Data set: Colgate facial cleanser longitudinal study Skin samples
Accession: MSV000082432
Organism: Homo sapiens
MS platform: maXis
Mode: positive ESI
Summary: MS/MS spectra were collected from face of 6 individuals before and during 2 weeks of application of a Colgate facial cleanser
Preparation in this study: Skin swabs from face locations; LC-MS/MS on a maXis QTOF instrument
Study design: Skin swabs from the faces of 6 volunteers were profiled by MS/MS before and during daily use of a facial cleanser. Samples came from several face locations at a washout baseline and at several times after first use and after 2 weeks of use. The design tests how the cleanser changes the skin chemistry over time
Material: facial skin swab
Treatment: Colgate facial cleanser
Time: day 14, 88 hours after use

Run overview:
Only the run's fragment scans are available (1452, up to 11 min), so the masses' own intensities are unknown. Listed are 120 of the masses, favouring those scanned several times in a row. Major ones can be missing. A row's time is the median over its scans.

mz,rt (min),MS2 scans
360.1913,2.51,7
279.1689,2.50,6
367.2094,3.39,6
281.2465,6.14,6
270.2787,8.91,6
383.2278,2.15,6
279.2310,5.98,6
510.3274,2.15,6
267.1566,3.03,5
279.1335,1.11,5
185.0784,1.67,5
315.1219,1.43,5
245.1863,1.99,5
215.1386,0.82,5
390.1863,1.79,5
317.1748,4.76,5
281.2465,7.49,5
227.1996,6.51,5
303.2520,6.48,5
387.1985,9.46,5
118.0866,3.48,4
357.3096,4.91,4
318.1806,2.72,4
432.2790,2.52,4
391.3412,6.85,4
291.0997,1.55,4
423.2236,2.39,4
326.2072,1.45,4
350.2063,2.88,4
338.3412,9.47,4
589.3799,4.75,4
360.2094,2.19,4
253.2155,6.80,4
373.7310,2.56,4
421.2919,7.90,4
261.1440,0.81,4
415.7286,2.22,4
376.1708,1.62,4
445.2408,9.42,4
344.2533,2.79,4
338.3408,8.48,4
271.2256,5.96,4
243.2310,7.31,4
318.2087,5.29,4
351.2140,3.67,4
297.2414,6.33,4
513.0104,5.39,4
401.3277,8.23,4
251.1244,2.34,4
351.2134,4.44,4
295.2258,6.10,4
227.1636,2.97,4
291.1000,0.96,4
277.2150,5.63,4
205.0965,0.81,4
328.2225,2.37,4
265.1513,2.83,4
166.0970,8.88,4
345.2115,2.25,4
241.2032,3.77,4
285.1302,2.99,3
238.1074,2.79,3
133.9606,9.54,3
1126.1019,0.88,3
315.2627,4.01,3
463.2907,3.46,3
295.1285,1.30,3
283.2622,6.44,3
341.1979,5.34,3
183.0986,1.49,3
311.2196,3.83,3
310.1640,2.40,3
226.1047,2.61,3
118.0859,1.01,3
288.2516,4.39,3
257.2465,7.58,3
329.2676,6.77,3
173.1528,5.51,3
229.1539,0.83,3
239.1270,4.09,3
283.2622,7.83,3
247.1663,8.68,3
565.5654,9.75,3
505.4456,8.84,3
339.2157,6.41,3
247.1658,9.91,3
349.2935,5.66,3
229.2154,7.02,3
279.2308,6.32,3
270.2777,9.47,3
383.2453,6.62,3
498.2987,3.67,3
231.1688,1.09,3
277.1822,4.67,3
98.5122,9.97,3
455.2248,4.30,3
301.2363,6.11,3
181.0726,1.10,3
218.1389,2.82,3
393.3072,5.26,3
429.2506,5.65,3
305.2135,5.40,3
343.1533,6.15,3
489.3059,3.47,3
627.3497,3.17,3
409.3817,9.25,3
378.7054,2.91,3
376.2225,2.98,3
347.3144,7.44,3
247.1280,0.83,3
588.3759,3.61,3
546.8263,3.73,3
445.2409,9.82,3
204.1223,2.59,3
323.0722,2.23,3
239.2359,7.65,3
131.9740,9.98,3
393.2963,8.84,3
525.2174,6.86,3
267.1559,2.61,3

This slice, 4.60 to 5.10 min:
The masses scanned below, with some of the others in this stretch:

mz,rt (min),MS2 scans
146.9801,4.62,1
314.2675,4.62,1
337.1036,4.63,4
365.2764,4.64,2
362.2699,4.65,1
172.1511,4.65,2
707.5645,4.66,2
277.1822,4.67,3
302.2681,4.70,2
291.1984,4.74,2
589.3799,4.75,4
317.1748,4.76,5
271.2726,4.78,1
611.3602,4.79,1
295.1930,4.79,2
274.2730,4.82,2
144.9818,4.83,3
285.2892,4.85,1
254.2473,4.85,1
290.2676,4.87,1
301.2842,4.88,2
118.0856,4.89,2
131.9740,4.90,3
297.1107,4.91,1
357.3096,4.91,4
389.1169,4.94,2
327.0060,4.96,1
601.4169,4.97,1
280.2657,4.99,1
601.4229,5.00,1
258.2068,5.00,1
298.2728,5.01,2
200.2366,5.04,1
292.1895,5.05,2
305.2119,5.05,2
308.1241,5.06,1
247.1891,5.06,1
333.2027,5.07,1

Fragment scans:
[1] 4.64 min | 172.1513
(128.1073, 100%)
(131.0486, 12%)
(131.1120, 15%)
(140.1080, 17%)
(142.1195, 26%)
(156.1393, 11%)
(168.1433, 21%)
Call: No formula scored well. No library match.

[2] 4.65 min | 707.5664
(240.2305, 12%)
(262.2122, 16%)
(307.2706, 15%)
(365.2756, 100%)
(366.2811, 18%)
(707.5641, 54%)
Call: Ion formula C38H76N4NaO6+; adduct and structure open. Estimated probability 0.98. Likely class: Carboxylic acids and derivatives.

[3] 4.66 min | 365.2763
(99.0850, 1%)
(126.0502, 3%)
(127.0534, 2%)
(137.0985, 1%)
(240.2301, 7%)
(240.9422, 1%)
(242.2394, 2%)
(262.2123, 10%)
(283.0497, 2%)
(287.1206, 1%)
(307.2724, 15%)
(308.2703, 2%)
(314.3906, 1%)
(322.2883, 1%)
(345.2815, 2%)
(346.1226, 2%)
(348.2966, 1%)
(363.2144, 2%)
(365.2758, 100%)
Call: Tentatively Lauramidopropyl betaine, CCCCCCCCCCCC(=O)NCCC[N+](C)(C)CC(=O)[O-] or a related isomer (C19H38N2O3, [M+Na]+). A better scan would help confirm this. Estimated probability 0.57.
Peak formulas, by exact mass: 365.2758 precursor; 262.2123 C15H29NNaO+; 240.2301 C15H30NO+; 127.0534 C10H7+

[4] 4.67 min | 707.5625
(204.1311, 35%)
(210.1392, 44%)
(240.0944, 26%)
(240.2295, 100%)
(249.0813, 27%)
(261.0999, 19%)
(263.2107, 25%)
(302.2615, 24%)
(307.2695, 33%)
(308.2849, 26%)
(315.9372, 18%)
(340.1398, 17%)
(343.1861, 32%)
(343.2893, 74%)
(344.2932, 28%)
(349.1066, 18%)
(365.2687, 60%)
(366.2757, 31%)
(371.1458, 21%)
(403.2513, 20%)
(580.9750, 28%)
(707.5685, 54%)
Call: Elutes with scan 3, and the two masses fit one molecule, C19H38N2O3, as [M+Na]+ there and [2M+Na]+ here. That would make the ion C38H76N4NaO6+.
Peak formulas, by exact mass: 707.5685 precursor; 240.0944 C8H15N3NaO4+

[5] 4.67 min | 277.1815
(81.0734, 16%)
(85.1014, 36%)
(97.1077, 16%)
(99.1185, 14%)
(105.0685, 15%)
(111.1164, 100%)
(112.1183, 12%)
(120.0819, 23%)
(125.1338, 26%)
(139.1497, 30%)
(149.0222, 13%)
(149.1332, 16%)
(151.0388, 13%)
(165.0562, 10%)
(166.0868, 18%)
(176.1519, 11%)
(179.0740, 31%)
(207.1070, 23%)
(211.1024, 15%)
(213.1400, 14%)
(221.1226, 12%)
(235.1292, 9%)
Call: Low-mass fragments fit 149.1332 C11H17+, 111.1164 C8H15+, 85.1014 C6H13+. No formula scored well. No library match.

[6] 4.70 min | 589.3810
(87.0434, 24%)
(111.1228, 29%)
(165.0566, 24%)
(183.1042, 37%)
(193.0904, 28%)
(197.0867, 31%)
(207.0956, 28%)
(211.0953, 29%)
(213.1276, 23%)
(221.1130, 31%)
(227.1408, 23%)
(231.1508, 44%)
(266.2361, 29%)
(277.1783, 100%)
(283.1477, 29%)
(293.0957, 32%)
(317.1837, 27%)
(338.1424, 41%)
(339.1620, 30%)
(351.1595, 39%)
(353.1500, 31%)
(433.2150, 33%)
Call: Ion formula C28H61O8S2+; adduct and structure open. A better scan would help confirm this. Much of the strong signal is not assigned to this ion.

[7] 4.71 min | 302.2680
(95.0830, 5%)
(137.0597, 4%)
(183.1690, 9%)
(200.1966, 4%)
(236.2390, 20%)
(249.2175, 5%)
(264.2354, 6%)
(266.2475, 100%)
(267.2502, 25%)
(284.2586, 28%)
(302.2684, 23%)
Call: Tentative composition C17H36NO3+. A better scan would help confirm this. Estimated probability 0.84.
Peak formulas, by exact mass: 302.2684 precursor; 284.2586 C17H34NO2+ (H2O lost); 266.2475 C17H32NO+ (2 H2O lost)

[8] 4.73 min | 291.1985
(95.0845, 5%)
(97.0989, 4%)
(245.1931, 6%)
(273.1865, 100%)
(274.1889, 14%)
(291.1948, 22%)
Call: Losses from the precursor: H2O to 273.1865. Candidate ion formulas, none certain: C15H31O3S+, score 0.77. The first would be C15H30O3S as [M+H]+. Under C15H31O3S+: fragments: 273.1865 C15H29O2S+, 245.1931 C14H29OS+, 95.0845 C7H11+. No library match.

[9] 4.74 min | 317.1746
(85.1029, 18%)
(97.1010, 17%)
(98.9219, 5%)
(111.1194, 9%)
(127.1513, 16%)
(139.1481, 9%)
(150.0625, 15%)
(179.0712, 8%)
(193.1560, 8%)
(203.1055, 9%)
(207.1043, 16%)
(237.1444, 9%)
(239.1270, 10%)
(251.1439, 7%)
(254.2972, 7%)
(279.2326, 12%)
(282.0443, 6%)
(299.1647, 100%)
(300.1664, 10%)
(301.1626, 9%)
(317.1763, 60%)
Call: Tentative composition C14H30NaO4S+. This ion alone may not settle the call. Estimated probability 0.85.
Peak formulas, by exact mass: 317.1763 precursor; 299.1647 C14H28NaO3S+ (H2O lost); 207.1043 C9H19O3S+; 193.1560 C11H22NaO+; 139.1481 C10H19+; 97.1010 C7H13+

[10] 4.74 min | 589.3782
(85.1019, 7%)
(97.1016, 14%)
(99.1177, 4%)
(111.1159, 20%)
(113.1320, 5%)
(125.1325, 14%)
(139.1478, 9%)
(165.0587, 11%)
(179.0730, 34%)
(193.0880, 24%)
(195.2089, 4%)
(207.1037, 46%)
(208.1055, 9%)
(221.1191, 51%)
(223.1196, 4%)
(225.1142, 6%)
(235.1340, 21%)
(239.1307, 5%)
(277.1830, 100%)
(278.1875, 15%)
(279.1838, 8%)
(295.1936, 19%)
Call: Ion formula C28H61O8S2+; adduct and structure open. Estimated probability 0.96.
Peak formulas, by exact mass: 295.1936 C14H31O4S+; 277.1830 C14H29O3S+; 239.1307 C10H23O4S+; 225.1142 C9H21O4S+; 223.1196 C10H23OS2+; 221.1191 C10H21O3S+; 207.1037 C9H19O3S+; 195.2089 C14H27+; 193.0880 C8H17O3S+; 179.0730 C7H15O3S+; 165.0587 C6H13O3S+; 139.1478 C10H19+; 125.1325 C9H17+; 113.1320 C8H17+; 111.1159 C8H15+; 99.1177 C7H15+; 97.1016 C7H13+; 85.1019 C6H13+

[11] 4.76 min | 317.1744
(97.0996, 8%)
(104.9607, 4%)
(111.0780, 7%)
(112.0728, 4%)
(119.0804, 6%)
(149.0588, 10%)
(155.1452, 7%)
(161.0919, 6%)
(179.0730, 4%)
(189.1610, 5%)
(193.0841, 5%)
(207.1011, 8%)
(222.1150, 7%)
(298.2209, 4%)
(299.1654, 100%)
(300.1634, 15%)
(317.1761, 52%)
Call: C19H25O4+; most likely C19H24O4 as [M+H]+. No structure assigned. A better scan would help confirm this. Estimated probability 0.72.
Peak formulas, by exact mass: 317.1761 precursor; 299.1654 C19H23O3+ (H2O lost); 207.1011 C12H15O3+; 193.0841 C11H13O3+; 149.0588 C9H9O2+

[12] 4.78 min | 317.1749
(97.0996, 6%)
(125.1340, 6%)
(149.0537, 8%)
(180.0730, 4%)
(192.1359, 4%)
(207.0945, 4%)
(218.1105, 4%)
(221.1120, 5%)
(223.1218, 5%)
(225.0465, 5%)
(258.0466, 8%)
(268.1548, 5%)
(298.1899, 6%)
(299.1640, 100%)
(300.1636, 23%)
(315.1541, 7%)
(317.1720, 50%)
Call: Tentative composition C14H30NaO4S+. This ion alone may not settle the call. Estimated probability 0.85.
Peak formulas, by exact mass: 317.1720 precursor; 299.1640 C14H28NaO3S+ (H2O lost)

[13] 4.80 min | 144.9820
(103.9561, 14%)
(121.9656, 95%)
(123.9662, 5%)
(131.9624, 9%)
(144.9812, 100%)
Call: Likely inorganic or metal-containing ion. Estimated probability 0.80.

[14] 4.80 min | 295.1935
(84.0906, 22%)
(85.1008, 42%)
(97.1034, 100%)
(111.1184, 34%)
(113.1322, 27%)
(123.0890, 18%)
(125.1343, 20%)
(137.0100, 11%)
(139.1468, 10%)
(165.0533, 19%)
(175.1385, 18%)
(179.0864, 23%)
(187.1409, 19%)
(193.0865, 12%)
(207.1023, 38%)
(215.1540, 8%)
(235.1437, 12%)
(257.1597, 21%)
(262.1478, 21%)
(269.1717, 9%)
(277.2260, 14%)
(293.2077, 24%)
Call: Tentative composition C14H31O4S+. Much of the strong signal is not assigned to this ion.

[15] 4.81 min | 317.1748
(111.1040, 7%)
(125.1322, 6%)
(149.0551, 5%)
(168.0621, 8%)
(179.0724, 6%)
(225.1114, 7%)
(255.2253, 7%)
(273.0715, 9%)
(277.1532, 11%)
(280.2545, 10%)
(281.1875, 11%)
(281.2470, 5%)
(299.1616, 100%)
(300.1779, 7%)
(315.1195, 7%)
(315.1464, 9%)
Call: Ion formula C19H25O4+; adduct and structure open. A better scan would help confirm this. Estimated probability 0.95.
Structure candidates for C19H24O4 [M+H]+, most likely first: C=C(C)C1CC(C)=CC1c1c(O)cc(CCC)c(C(=O)O)c1O: 0.24; not listed: 0.76
Peak formulas, by exact mass: 299.1616 C19H23O3+ (H2O lost); 225.1114 C12H17O4+ (C7H8 lost); 125.1322 C9H17+

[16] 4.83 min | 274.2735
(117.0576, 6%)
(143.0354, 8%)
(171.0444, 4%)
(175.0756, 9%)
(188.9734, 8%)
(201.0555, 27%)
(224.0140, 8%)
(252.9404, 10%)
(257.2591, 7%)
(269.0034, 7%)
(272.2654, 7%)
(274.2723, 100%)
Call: Tentative composition C16H36NO2+.

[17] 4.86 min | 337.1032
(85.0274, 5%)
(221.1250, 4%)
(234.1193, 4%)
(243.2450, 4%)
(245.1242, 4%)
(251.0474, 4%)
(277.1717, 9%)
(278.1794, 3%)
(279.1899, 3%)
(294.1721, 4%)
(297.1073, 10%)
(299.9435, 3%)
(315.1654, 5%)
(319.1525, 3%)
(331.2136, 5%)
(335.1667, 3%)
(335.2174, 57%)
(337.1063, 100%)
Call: Tentative composition C18H18NaO5+. This ion alone may not settle the call.

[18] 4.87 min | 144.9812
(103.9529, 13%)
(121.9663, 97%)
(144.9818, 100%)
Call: Likely inorganic or metal-containing ion. Estimated probability 0.80.

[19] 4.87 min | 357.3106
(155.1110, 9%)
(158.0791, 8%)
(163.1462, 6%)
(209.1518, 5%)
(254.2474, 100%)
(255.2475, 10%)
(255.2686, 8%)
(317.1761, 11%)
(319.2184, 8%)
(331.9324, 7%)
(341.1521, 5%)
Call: C20H41N2O3+; most likely C20H40N2O3 as [M+H]+. No structure assigned. Estimated probability 0.74.
Structure candidates for C20H40N2O3 [M+H]+, most likely first: carboxymethyl-dimethyl-[3-(tridecanoylamino)propyl]azanium, CCCCCCCCCCCCC(=O)NCCC[N+](C)(C)CC(=O)[O-]: 0.18; CCCCCCCCCCCCCC(=O)NCC[N+](C)(C)CC(=O)[O-] (in silico): 0.05; not listed: 0.77
Peak formulas, by exact mass: 255.2686 C17H35O+; 254.2474 C16H32NO+

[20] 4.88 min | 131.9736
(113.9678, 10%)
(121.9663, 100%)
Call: Likely iron adduct ion: FeC2H6NO2+. A better scan would help confirm this. Estimated probability 0.76.

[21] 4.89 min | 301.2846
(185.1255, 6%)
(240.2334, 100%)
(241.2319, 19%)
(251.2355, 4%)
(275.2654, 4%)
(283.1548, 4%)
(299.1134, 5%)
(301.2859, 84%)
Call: Tentative composition C17H37N2O2+. Estimated probability 0.58.
Structure candidates for C17H36N2O2 [M+H]+, most likely first: lauramidopropyl dimethylamine oxide, CCCCCCCCCCCC(=O)NCCC[N+](C)(C)[O-]: 0.46; not listed: 0.54
Peak formulas, by exact mass: 301.2859 precursor; 240.2334 C15H30NO+ (C2H7NO lost)

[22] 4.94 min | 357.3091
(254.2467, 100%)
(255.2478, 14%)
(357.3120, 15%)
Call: Tentatively carboxymethyl-dimethyl-[3-(tridecanoylamino)propyl]azanium, CCCCCCCCCCCCC(=O)NCCC[N+](C)(C)CC(=O)[O-] or a related isomer (C20H40N2O3, [M+H]+). Estimated probability 0.51.
Peak formulas, by exact mass: 357.3120 precursor; 254.2467 C16H32NO+

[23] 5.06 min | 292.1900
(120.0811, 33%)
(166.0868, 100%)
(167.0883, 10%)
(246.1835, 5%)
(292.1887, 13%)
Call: Candidate ion formulas, none certain: C17H26NO3+, score 0.94. The first would be C17H25NO3 as [M+H]+. Under C17H26NO3+: peaks explained: 246.1835 C16H24NO+, 166.0868 C9H12NO2+, 120.0811 C8H10N+. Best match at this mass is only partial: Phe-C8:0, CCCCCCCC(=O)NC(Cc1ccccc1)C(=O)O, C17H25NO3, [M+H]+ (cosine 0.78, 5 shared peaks).

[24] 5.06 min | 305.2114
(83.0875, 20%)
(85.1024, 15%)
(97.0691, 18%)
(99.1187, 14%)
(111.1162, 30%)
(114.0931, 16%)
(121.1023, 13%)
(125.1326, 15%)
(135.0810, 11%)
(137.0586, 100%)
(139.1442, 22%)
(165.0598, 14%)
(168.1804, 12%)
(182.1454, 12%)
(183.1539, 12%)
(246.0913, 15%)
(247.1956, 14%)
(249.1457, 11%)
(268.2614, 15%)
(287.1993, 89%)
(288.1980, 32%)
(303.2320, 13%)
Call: C19H29O3+; most likely C19H28O3 as [M+H]+. No structure assigned.

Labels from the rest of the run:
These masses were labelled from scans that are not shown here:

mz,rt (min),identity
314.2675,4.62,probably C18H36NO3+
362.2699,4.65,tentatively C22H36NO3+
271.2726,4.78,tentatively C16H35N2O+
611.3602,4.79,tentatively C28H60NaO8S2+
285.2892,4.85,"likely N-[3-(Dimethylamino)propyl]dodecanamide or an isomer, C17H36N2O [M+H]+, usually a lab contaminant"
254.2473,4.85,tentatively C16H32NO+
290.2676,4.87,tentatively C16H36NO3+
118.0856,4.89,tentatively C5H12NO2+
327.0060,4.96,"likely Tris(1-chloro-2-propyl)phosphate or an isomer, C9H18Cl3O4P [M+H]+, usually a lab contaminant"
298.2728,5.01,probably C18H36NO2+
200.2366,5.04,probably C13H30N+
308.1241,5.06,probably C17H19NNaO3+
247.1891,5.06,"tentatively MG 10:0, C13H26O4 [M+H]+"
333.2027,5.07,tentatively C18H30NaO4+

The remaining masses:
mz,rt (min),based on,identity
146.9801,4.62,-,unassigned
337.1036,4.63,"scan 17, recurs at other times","tentatively C18H18NaO5+ (perhaps background, or a peak's tail)"
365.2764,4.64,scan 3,"tentatively Lauramidopropyl betaine or an isomer, C19H38N2O3 [M+Na]+, usually a lab contaminant"
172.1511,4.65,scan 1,unassigned
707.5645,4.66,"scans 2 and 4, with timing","probably [2M+Na]+ of the molecule that gives 365.2764 (tentatively Lauramidopropyl betaine or an isomer), usually a lab contaminant"
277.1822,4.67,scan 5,unassigned
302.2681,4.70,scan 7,tentatively C17H36NO3+
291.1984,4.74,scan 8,unassigned
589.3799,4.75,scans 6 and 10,probably C28H61O8S2+ (the spectrum may be mixed)
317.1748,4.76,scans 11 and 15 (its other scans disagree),probably C19H24O4 [M+H]+
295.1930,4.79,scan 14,tentatively C14H31O4S+ (the spectrum may be mixed)
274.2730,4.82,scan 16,tentatively C16H36NO2+
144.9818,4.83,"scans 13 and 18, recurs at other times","probably an inorganic or metal-containing ion (perhaps background, or a peak's tail)"
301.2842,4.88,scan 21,tentatively C17H37N2O2+
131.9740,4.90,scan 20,probably an iron adduct ion
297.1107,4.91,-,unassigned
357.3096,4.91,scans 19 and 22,"tentatively carboxymethyl-dimethyl-[3-(tridecanoylamino)propyl]azanium or an isomer, C20H40N2O3 [M+H]+, usually a lab contaminant"
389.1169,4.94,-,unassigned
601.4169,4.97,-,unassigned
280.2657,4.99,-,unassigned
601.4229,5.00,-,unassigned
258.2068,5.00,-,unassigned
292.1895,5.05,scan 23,unassigned
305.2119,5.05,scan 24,probably C19H28O3 [M+H]+

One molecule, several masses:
- At 4.64 min, 2 masses probably come from one molecule, tentatively Lauramidopropyl betaine or an isomer (C19H38N2O3), usually a lab contaminant: 365.2764 [M+Na]+ and 707.5645 [2M+Na]+.